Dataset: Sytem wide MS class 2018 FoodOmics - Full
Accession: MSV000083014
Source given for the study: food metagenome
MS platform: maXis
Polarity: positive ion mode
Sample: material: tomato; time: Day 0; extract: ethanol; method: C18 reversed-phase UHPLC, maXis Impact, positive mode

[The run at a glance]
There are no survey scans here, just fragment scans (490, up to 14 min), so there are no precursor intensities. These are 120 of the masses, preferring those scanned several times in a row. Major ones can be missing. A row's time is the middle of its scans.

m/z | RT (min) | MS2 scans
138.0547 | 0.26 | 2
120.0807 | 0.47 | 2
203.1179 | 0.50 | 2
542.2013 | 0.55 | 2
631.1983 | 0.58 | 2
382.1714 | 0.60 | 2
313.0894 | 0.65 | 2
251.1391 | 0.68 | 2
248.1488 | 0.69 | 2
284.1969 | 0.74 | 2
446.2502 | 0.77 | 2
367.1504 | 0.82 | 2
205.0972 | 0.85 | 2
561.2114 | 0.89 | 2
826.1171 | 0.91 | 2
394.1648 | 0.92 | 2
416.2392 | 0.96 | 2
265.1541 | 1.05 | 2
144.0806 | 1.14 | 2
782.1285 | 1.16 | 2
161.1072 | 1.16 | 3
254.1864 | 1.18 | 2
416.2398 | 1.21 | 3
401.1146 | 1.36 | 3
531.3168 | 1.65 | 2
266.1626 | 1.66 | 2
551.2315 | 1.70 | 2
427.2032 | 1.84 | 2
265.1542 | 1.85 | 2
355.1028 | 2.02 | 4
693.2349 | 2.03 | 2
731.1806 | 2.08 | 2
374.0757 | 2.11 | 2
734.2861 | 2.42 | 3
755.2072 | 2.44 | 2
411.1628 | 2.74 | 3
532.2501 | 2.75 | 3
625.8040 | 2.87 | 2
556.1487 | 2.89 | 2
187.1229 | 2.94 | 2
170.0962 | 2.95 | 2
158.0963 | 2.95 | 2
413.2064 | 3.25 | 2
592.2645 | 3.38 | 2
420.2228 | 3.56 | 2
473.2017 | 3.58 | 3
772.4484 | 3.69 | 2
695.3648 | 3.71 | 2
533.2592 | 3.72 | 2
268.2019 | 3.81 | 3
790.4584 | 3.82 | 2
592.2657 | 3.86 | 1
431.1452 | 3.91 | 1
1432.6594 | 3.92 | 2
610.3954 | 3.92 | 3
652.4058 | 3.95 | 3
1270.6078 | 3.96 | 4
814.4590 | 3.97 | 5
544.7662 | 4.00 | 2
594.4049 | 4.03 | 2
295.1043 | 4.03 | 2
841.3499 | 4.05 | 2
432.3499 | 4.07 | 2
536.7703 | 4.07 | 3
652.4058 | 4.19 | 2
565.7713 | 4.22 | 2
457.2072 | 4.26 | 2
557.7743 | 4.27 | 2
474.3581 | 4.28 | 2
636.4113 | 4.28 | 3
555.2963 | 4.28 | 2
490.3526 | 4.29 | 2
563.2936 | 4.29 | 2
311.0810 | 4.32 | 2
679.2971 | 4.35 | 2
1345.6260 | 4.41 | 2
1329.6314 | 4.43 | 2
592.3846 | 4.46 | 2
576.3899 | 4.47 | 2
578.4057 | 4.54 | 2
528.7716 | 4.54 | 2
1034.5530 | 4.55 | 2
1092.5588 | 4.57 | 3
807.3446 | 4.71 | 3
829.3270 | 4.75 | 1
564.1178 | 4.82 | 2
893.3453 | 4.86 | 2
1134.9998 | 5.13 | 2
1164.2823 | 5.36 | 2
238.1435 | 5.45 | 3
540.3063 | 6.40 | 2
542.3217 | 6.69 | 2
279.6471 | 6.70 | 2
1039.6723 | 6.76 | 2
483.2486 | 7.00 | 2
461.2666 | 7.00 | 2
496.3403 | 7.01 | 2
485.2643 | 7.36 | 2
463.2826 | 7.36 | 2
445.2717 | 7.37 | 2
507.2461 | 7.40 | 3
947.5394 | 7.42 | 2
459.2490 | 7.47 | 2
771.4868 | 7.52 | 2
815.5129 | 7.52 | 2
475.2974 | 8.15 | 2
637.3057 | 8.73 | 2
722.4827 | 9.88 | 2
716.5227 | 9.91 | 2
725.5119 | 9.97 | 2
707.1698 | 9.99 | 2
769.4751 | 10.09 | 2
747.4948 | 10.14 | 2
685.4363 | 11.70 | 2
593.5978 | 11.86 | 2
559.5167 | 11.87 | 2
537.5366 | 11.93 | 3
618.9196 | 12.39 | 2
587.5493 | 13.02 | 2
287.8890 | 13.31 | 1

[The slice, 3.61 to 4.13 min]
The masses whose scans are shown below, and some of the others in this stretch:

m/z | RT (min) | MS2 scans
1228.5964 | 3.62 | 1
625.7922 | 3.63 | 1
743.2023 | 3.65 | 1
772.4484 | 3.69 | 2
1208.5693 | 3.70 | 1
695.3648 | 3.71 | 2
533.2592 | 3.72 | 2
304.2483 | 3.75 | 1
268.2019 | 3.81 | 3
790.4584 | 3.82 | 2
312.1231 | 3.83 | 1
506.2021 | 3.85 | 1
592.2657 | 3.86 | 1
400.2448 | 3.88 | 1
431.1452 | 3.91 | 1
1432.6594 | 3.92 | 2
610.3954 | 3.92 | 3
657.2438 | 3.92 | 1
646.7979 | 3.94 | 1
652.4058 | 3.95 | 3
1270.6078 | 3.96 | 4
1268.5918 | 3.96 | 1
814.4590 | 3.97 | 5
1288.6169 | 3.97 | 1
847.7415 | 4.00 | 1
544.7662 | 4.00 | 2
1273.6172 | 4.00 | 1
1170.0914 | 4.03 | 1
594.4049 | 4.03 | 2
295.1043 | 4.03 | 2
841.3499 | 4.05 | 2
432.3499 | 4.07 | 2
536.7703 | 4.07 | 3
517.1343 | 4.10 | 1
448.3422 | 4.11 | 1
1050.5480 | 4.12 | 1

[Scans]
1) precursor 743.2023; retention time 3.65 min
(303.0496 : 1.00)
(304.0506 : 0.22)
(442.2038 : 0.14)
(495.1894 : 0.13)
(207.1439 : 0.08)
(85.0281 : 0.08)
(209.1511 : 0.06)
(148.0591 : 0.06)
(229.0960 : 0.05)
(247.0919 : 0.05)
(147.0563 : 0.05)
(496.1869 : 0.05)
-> Composition C32H39O20+; not identified further. Class: Flavonoids.
Assigned peaks:
  85.0281 = C4H5O2+
  303.0496 = C15H11O7+

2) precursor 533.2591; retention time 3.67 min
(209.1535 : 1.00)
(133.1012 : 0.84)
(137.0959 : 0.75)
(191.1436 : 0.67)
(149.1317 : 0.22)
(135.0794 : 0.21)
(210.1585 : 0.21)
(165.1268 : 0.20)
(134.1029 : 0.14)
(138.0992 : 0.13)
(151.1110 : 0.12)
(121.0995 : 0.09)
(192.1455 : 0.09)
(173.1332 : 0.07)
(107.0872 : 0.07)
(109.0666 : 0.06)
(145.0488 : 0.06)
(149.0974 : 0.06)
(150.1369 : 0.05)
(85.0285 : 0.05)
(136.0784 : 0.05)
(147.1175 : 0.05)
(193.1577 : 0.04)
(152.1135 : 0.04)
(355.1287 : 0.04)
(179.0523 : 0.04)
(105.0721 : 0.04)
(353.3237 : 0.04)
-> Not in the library, but it fragments like a known compound (CC1=C(C=CC(C)OC2OC(CO)C(O)C(O)C2OC2OCC(O)(CO)C2O)C(C)(C)CC(=O)C1) offset by +30.0106 = +CH2O. Ion C25H41O12+, neutral C25H40O12. The link is tentative.
Assigned peaks:
  85.0285 = C4H5O2+
  133.1012 = C10H13+
  135.0794 = C9H11O+
  137.0959 = C9H13O+
  149.1317 = C11H17+
  151.1110 = C10H15O+
  165.1268 = C11H17O+
  173.1332 = C13H17+
  191.1436 = C13H19O+
  193.1577 = C13H21O+
  209.1535 = C13H21O2+

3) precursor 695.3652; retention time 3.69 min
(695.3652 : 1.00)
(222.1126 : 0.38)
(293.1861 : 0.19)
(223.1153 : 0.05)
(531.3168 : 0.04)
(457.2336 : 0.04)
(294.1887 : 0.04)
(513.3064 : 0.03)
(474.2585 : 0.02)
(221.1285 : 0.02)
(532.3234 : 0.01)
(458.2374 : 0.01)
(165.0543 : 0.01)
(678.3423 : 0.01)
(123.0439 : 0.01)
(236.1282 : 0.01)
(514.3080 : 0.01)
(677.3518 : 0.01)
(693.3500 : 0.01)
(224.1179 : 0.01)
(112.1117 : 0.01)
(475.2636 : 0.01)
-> Likely formula C37H50N4O9 ([M+H]+, ion C37H51N4O9+). Class: Phenols.
Assigned peaks:
  221.1285 = C12H17N2O2+
  222.1126 = C12H16NO3+
  293.1861 = C16H25N2O3+
  457.2336 = C25H33N2O6+
  474.2585 = C25H36N3O6+
  531.3168 = C28H43N4O6+
  695.3652 = C37H51N4O9+ precursor
Ranked candidates for C37H50N4O9 [M+H]+:
  NCCCN(CCCCN(CCCNC(=O)CCc1ccc(O)c(O)c1)C(=O)CCc1ccc(O)c(O)c1)C(=O)CCc1ccc(O)c(O)c1: 0.19
  O=C(CCc1ccc(O)c(O)c1)NCCCNCCCCN(CCCNC(=O)CCc1ccc(O)c(O)c1)C(=O)CCc1ccc(O)c(O)c1 (in silico): 0.19
  other: 0.62

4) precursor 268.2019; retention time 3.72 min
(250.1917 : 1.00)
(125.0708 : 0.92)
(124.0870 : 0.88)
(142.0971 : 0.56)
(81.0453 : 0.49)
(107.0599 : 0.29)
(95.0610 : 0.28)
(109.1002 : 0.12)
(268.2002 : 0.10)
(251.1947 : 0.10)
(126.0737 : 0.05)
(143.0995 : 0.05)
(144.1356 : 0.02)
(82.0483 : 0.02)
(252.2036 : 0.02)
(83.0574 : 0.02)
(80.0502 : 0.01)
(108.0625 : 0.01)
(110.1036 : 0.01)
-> [M+H]+ of C14H25N3O2; best candidate, uncertain: CCCCCCCC(=O)NC(CO)Cc1cnc[nH]1. Class: Fatty Acyls.
Assigned peaks:
  81.0453 = C4H5N2+
  95.0610 = C5H7N2+
  107.0599 = C6H7N2+
  109.1002 = C8H13+
  124.0870 = C6H10N3+
  125.0708 = C6H9N2O+
  142.0971 = C6H12N3O+
  250.1917 = C14H24N3O+ (H2O lost)
  268.2002 = C14H26N3O2+ precursor
Ranked candidates for C14H25N3O2 [M+H]+:
  CCCCCCCC(=O)NC(CO)Cc1cnc[nH]1: 0.64
  other: 0.36

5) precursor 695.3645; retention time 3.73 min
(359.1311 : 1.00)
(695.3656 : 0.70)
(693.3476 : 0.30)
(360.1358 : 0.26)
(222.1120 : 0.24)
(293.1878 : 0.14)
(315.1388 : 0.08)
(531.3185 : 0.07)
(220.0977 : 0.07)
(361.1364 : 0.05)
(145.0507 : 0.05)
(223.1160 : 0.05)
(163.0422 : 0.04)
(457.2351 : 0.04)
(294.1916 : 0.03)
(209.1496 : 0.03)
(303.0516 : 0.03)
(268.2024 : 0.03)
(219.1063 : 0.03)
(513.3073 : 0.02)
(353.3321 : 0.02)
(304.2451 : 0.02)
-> Likely formula C37H50N4O9 ([M+H]+, ion C37H51N4O9+). Class: Phenols. A better scan would help confirm this.
Assigned peaks:
  145.0507 = C7H5N4+
  222.1120 = C12H16NO3+
  293.1878 = C19H23N3+•
  695.3656 = C37H51N4O9+ precursor
Ranked candidates for C37H50N4O9 [M+H]+:
  NCCCN(CCCCN(CCCNC(=O)CCc1ccc(O)c(O)c1)C(=O)CCc1ccc(O)c(O)c1)C(=O)CCc1ccc(O)c(O)c1: 0.16
  O=C(CCc1ccc(O)c(O)c1)NCCCNCCCCN(CCCNC(=O)CCc1ccc(O)c(O)c1)C(=O)CCc1ccc(O)c(O)c1 (in silico): 0.15
  other: 0.69

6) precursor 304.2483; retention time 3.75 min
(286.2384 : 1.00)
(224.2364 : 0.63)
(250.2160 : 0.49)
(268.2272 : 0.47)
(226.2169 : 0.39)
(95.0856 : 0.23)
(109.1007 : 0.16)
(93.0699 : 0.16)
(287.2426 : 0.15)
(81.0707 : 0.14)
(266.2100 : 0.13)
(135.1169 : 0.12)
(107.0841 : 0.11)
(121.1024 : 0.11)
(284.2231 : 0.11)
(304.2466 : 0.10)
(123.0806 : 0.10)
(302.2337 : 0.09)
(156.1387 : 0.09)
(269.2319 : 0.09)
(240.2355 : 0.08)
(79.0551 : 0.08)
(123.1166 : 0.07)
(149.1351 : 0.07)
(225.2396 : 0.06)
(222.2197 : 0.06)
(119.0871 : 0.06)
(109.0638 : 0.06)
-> Likely formula C16H33NO4 ([M+H]+, ion C16H34NO4+).
Assigned peaks:
  81.0707 = C6H9+
  93.0699 = C7H9+
  95.0856 = C7H11+
  109.0638 = C7H9O+
  109.1007 = C8H13+
  123.0806 = C8H11O+
  123.1166 = C9H15+
  135.1169 = C10H15+
  156.1387 = C9H18NO+
  224.2364 = C15H30N+ (CH4O4 lost)
  226.2169 = C14H28NO+ (C2H6O3 lost)
  250.2160 = C16H28NO+ (3 H2O lost)
  268.2272 = C16H30NO2+ (2 H2O lost)
  286.2384 = C16H32NO3+ (H2O lost)
  304.2466 = C16H34NO4+ precursor

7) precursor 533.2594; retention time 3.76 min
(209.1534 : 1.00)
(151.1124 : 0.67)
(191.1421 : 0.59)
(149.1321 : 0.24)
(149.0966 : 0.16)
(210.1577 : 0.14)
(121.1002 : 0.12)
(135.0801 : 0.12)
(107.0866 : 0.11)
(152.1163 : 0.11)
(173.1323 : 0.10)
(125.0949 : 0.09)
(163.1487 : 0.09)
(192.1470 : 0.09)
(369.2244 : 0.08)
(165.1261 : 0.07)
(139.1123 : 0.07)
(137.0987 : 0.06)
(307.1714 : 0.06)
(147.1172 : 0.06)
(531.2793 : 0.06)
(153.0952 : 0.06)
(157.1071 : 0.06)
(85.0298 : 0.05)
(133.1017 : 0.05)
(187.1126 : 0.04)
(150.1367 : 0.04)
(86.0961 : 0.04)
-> Likely formula C25H40O12 ([M+H]+, ion C25H41O12+).
Assigned peaks:
  121.1002 = C9H13+
  133.1017 = C10H13+
  135.0801 = C9H11O+
  139.1123 = C9H15O+
  147.1172 = C11H15+
  149.0966 = C10H13O+
  149.1321 = C11H17+
  151.1124 = C10H15O+
  163.1487 = C12H19+
  173.1323 = C13H17+
  191.1421 = C13H19O+
  209.1534 = C13H21O2+

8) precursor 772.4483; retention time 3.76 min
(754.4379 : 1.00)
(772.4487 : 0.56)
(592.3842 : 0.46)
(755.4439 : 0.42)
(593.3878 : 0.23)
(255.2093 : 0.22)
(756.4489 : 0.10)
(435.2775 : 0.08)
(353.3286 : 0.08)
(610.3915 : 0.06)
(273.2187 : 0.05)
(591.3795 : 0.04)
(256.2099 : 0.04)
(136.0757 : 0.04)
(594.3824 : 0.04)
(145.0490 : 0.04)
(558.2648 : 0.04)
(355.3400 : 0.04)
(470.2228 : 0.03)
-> Likely formula C39H65NO14 ([M+H]+, ion C39H66NO14+). Class: Steroids and steroid derivatives.
Assigned peaks:
  136.0757 = C8H10NO+
  255.2093 = C19H27+
  592.3842 = C33H54NO8+
  593.3878 = C30H57O11+
  754.4379 = C39H64NO13+ (H2O lost)
  772.4487 = C39H66NO14+ precursor

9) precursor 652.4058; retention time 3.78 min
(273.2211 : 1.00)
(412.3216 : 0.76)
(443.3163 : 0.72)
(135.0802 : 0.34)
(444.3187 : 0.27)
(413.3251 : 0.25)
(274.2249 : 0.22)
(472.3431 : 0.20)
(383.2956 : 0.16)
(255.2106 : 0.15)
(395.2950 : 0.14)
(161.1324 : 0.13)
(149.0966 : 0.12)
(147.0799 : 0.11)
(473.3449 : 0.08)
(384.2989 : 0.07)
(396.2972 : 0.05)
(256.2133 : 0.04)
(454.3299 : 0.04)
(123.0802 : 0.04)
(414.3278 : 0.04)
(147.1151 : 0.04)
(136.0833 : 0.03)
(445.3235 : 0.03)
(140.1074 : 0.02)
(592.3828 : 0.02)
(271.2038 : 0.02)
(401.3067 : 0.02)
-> Ion formula probably C35H58NO10+.
Assigned peaks:
  135.0802 = C9H11O+
  147.0799 = C10H11O+
  149.0966 = C10H13O+
  161.1324 = C12H17+
  255.2106 = C19H27+
  273.2211 = C19H29O+
  383.2956 = C26H39O2+
  395.2950 = C27H39O2+
  412.3216 = C27H42NO2+
  443.3163 = C28H43O4+
  472.3431 = C29H46NO4+

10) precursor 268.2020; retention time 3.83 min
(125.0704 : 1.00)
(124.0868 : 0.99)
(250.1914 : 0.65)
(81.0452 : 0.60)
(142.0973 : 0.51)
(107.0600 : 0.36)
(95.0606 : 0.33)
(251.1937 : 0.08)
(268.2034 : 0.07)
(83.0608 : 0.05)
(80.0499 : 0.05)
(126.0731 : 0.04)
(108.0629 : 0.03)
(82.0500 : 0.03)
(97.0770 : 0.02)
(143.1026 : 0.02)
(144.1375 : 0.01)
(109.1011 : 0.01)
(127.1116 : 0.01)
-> [M+H]+ of C14H25N3O2; best candidate, uncertain: CCCCCCCC(=O)NC(CO)Cc1cnc[nH]1. Class: Fatty Acyls.
Assigned peaks:
  80.0499 = C5H6N+
  81.0452 = C4H5N2+
  83.0608 = C4H7N2+
  95.0606 = C5H7N2+
  107.0600 = C6H7N2+
  124.0868 = C6H10N3+
  125.0704 = C6H9N2O+
  142.0973 = C6H12N3O+
  250.1914 = C14H24N3O+ (H2O lost)
  268.2034 = C14H26N3O2+ precursor
Ranked candidates for C14H25N3O2 [M+H]+:
  CCCCCCCC(=O)NC(CO)Cc1cnc[nH]1: 0.64
  other: 0.36

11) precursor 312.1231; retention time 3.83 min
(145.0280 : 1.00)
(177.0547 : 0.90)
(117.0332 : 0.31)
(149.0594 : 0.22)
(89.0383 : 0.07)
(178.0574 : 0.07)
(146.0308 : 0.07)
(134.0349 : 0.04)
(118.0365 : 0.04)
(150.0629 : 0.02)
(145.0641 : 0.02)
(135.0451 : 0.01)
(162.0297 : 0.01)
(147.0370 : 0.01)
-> Composition C18H18NO4+; not identified further.
Assigned peaks:
  89.0383 = C7H5+
  117.0332 = C8H5O+
  145.0280 = C9H5O2+
  149.0594 = C9H9O2+
  177.0547 = C10H9O3+

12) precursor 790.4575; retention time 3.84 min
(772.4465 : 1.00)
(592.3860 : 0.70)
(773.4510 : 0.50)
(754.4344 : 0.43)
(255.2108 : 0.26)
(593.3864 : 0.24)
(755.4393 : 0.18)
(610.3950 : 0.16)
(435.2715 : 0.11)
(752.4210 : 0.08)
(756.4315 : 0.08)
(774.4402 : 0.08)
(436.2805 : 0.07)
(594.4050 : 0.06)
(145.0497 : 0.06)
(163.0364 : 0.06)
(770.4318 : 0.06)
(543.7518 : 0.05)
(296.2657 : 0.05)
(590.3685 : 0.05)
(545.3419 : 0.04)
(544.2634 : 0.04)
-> Losses from the precursor: H2O to 772.4465, 2 H2O to 754.4344, C6H12O6 to 610.3950. Formula: undetermined. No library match.

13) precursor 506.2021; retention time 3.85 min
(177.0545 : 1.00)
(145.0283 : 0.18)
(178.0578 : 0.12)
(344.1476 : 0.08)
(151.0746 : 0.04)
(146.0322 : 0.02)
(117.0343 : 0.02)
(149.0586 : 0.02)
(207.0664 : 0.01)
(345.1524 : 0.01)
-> Composition C25H32NO10+; not identified further. Class: Organooxygen compounds.
Assigned peaks:
  145.0283 = C9H5O2+
  177.0545 = C10H9O3+
  344.1476 = C19H22NO5+

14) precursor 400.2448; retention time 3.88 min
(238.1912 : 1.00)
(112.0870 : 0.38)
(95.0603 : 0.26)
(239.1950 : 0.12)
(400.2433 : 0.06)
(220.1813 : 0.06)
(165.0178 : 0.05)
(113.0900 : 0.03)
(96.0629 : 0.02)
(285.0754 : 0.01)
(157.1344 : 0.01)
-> Likely formula C19H33N3O6 ([M+H]+, ion C19H34N3O6+).
Assigned peaks:
  95.0603 = C5H7N2+
  112.0870 = C5H10N3+
  165.0178 = C8H5O4+
  220.1813 = C13H22N3+
  238.1912 = C13H24N3O+
  400.2433 = C19H34N3O6+ precursor
Ranked candidates for C19H33N3O6 [M+H]+:
  CCCCCCCC(=O)NCCc1cncn1C1OC(CO)C(O)C(O)C1O (in silico): 0.18
  other: 0.82

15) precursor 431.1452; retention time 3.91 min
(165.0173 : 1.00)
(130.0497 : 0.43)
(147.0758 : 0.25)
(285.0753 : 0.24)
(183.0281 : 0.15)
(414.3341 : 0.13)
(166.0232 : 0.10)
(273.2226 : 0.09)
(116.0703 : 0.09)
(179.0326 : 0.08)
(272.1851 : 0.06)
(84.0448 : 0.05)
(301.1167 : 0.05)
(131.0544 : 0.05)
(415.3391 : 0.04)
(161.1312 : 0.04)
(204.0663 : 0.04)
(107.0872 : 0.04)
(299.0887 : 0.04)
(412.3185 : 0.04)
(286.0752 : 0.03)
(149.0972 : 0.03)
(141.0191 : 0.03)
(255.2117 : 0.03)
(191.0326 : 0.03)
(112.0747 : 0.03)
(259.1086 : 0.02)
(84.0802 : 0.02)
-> Likely formula C21H22N2O8 ([M+H]+, ion C21H23N2O8+). Class: Flavonoids.
Assigned peaks:
  84.0448 = C4H6NO+
  116.0703 = C5H10NO2+
  130.0497 = C5H8NO3+
  147.0758 = C5H11N2O3+
  165.0173 = C8H5O4+
  183.0281 = C8H7O5+
  285.0753 = C16H13O5+
  301.1167 = C16H17N2O4+

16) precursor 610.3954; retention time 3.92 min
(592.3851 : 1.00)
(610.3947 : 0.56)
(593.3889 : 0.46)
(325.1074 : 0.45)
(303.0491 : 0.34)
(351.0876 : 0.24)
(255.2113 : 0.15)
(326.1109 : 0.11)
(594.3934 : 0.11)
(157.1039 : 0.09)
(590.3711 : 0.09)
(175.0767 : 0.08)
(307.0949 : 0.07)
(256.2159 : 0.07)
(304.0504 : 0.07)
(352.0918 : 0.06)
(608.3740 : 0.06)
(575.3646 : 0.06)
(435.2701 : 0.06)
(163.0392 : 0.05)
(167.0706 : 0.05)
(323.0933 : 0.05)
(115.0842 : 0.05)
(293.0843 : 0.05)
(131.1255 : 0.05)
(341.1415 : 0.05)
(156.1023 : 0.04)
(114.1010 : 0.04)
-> Ion formula probably C33H56NO9+.
Assigned peaks:
  156.1023 = C8H14NO2+
  163.0392 = C9H7O3+
  167.0706 = C9H11O3+
  255.2113 = C19H27+
  303.0491 = C15H11O7+
  307.0949 = C19H15O4+
  325.1074 = C19H17O5+
  592.3851 = C33H54NO8+ (H2O lost)
  610.3947 = C33H56NO9+ precursor

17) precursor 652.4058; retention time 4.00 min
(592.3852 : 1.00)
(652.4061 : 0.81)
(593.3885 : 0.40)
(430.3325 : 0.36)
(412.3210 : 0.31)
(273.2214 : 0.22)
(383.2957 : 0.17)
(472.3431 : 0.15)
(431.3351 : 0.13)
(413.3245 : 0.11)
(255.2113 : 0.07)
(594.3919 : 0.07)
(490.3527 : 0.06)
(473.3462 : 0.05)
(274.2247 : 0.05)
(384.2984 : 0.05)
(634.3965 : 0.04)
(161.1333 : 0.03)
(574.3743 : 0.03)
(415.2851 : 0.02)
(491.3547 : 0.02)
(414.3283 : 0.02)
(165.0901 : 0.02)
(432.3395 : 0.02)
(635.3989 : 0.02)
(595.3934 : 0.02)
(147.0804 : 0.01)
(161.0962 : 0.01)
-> Likely formula C35H57NO10 ([M+H]+, ion C35H58NO10+). Class: Steroids and steroid derivatives.
Assigned peaks:
  255.2113 = C19H27+
  273.2214 = C19H29O+
  383.2957 = C26H39O2+
  412.3210 = C27H42NO2+
  430.3325 = C27H44NO3+
  472.3431 = C29H46NO4+
  490.3527 = C29H48NO5+
  592.3852 = C33H54NO8+ (C2H4O2 lost)
  634.3965 = C35H56NO9+ (H2O lost)
  652.4061 = C35H58NO10+ precursor
Ranked candidates for C35H57NO10 [M+H]+:
  CC(=O)OC1CC(CO)CNC12OC1CC3C4CCC5CC(OC6OC(CO)C(O)C(O)C6O)CCC5(C)C4CCC3(C)C1C2C (in silico): 0.15
  other: 0.85

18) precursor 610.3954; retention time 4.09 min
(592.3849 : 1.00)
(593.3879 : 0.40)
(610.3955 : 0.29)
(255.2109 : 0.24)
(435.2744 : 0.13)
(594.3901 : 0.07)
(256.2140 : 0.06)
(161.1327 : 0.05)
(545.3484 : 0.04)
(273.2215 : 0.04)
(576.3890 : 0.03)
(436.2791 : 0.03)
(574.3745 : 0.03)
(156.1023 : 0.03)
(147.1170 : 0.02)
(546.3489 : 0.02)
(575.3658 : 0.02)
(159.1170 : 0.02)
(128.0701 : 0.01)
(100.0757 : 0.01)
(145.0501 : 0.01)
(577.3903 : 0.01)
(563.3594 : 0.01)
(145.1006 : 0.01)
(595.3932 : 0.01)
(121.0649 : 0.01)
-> Likely formula C33H55NO9 ([M+H]+, ion C33H56NO9+). Class: Steroids and steroid derivatives.
Assigned peaks:
  161.1327 = C12H17+
  255.2109 = C19H27+
  435.2744 = C25H39O6+
  545.3484 = C32H49O7+
  592.3849 = C33H54NO8+ (H2O lost)
  610.3955 = C33H56NO9+ precursor
Ranked candidates for C33H55NO9 [M+H]+:
  CC1C2C(CC3C4CCC5CC(OC6OC(CO)C(O)C(O)C6O)CCC5(C)C4CCC32C)OC12NCC(CO)CC2O (in silico): 0.18
  other: 0.82

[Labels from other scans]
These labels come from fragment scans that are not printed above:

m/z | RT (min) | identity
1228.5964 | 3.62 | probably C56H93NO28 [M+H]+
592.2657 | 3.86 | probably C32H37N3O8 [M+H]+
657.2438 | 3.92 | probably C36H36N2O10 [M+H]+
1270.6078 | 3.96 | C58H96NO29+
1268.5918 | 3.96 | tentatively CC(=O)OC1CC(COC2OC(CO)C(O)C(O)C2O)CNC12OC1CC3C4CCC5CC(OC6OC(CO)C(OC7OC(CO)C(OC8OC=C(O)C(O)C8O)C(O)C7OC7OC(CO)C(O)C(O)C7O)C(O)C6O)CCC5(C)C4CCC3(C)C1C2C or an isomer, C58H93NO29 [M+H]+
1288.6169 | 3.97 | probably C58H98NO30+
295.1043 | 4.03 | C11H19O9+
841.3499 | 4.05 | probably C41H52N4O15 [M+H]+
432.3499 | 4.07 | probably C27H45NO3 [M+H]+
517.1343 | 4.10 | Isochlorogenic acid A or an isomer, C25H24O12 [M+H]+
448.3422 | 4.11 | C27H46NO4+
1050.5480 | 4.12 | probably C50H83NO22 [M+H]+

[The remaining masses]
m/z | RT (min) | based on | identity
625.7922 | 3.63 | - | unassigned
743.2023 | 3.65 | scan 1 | C32H39O20+
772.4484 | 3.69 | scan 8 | probably C39H65NO14 [M+H]+
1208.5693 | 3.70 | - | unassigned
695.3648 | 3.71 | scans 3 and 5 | probably C37H50N4O9 [M+H]+
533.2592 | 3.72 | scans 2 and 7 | probably C25H40O12 [M+H]+
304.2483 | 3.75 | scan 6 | probably C16H33NO4 [M+H]+
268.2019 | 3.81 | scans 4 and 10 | tentatively CCCCCCCC(=O)NC(CO)Cc1cnc[nH]1, C14H25N3O2 [M+H]+
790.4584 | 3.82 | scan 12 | unassigned
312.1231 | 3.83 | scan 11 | C18H18NO4+
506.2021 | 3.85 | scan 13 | C25H32NO10+
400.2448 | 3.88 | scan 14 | probably C19H33N3O6 [M+H]+
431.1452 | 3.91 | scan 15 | probably C21H22N2O8 [M+H]+
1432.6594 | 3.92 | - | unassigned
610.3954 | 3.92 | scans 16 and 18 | probably C33H55NO9 [M+H]+
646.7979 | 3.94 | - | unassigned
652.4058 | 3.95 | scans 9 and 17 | probably C35H57NO10 [M+H]+
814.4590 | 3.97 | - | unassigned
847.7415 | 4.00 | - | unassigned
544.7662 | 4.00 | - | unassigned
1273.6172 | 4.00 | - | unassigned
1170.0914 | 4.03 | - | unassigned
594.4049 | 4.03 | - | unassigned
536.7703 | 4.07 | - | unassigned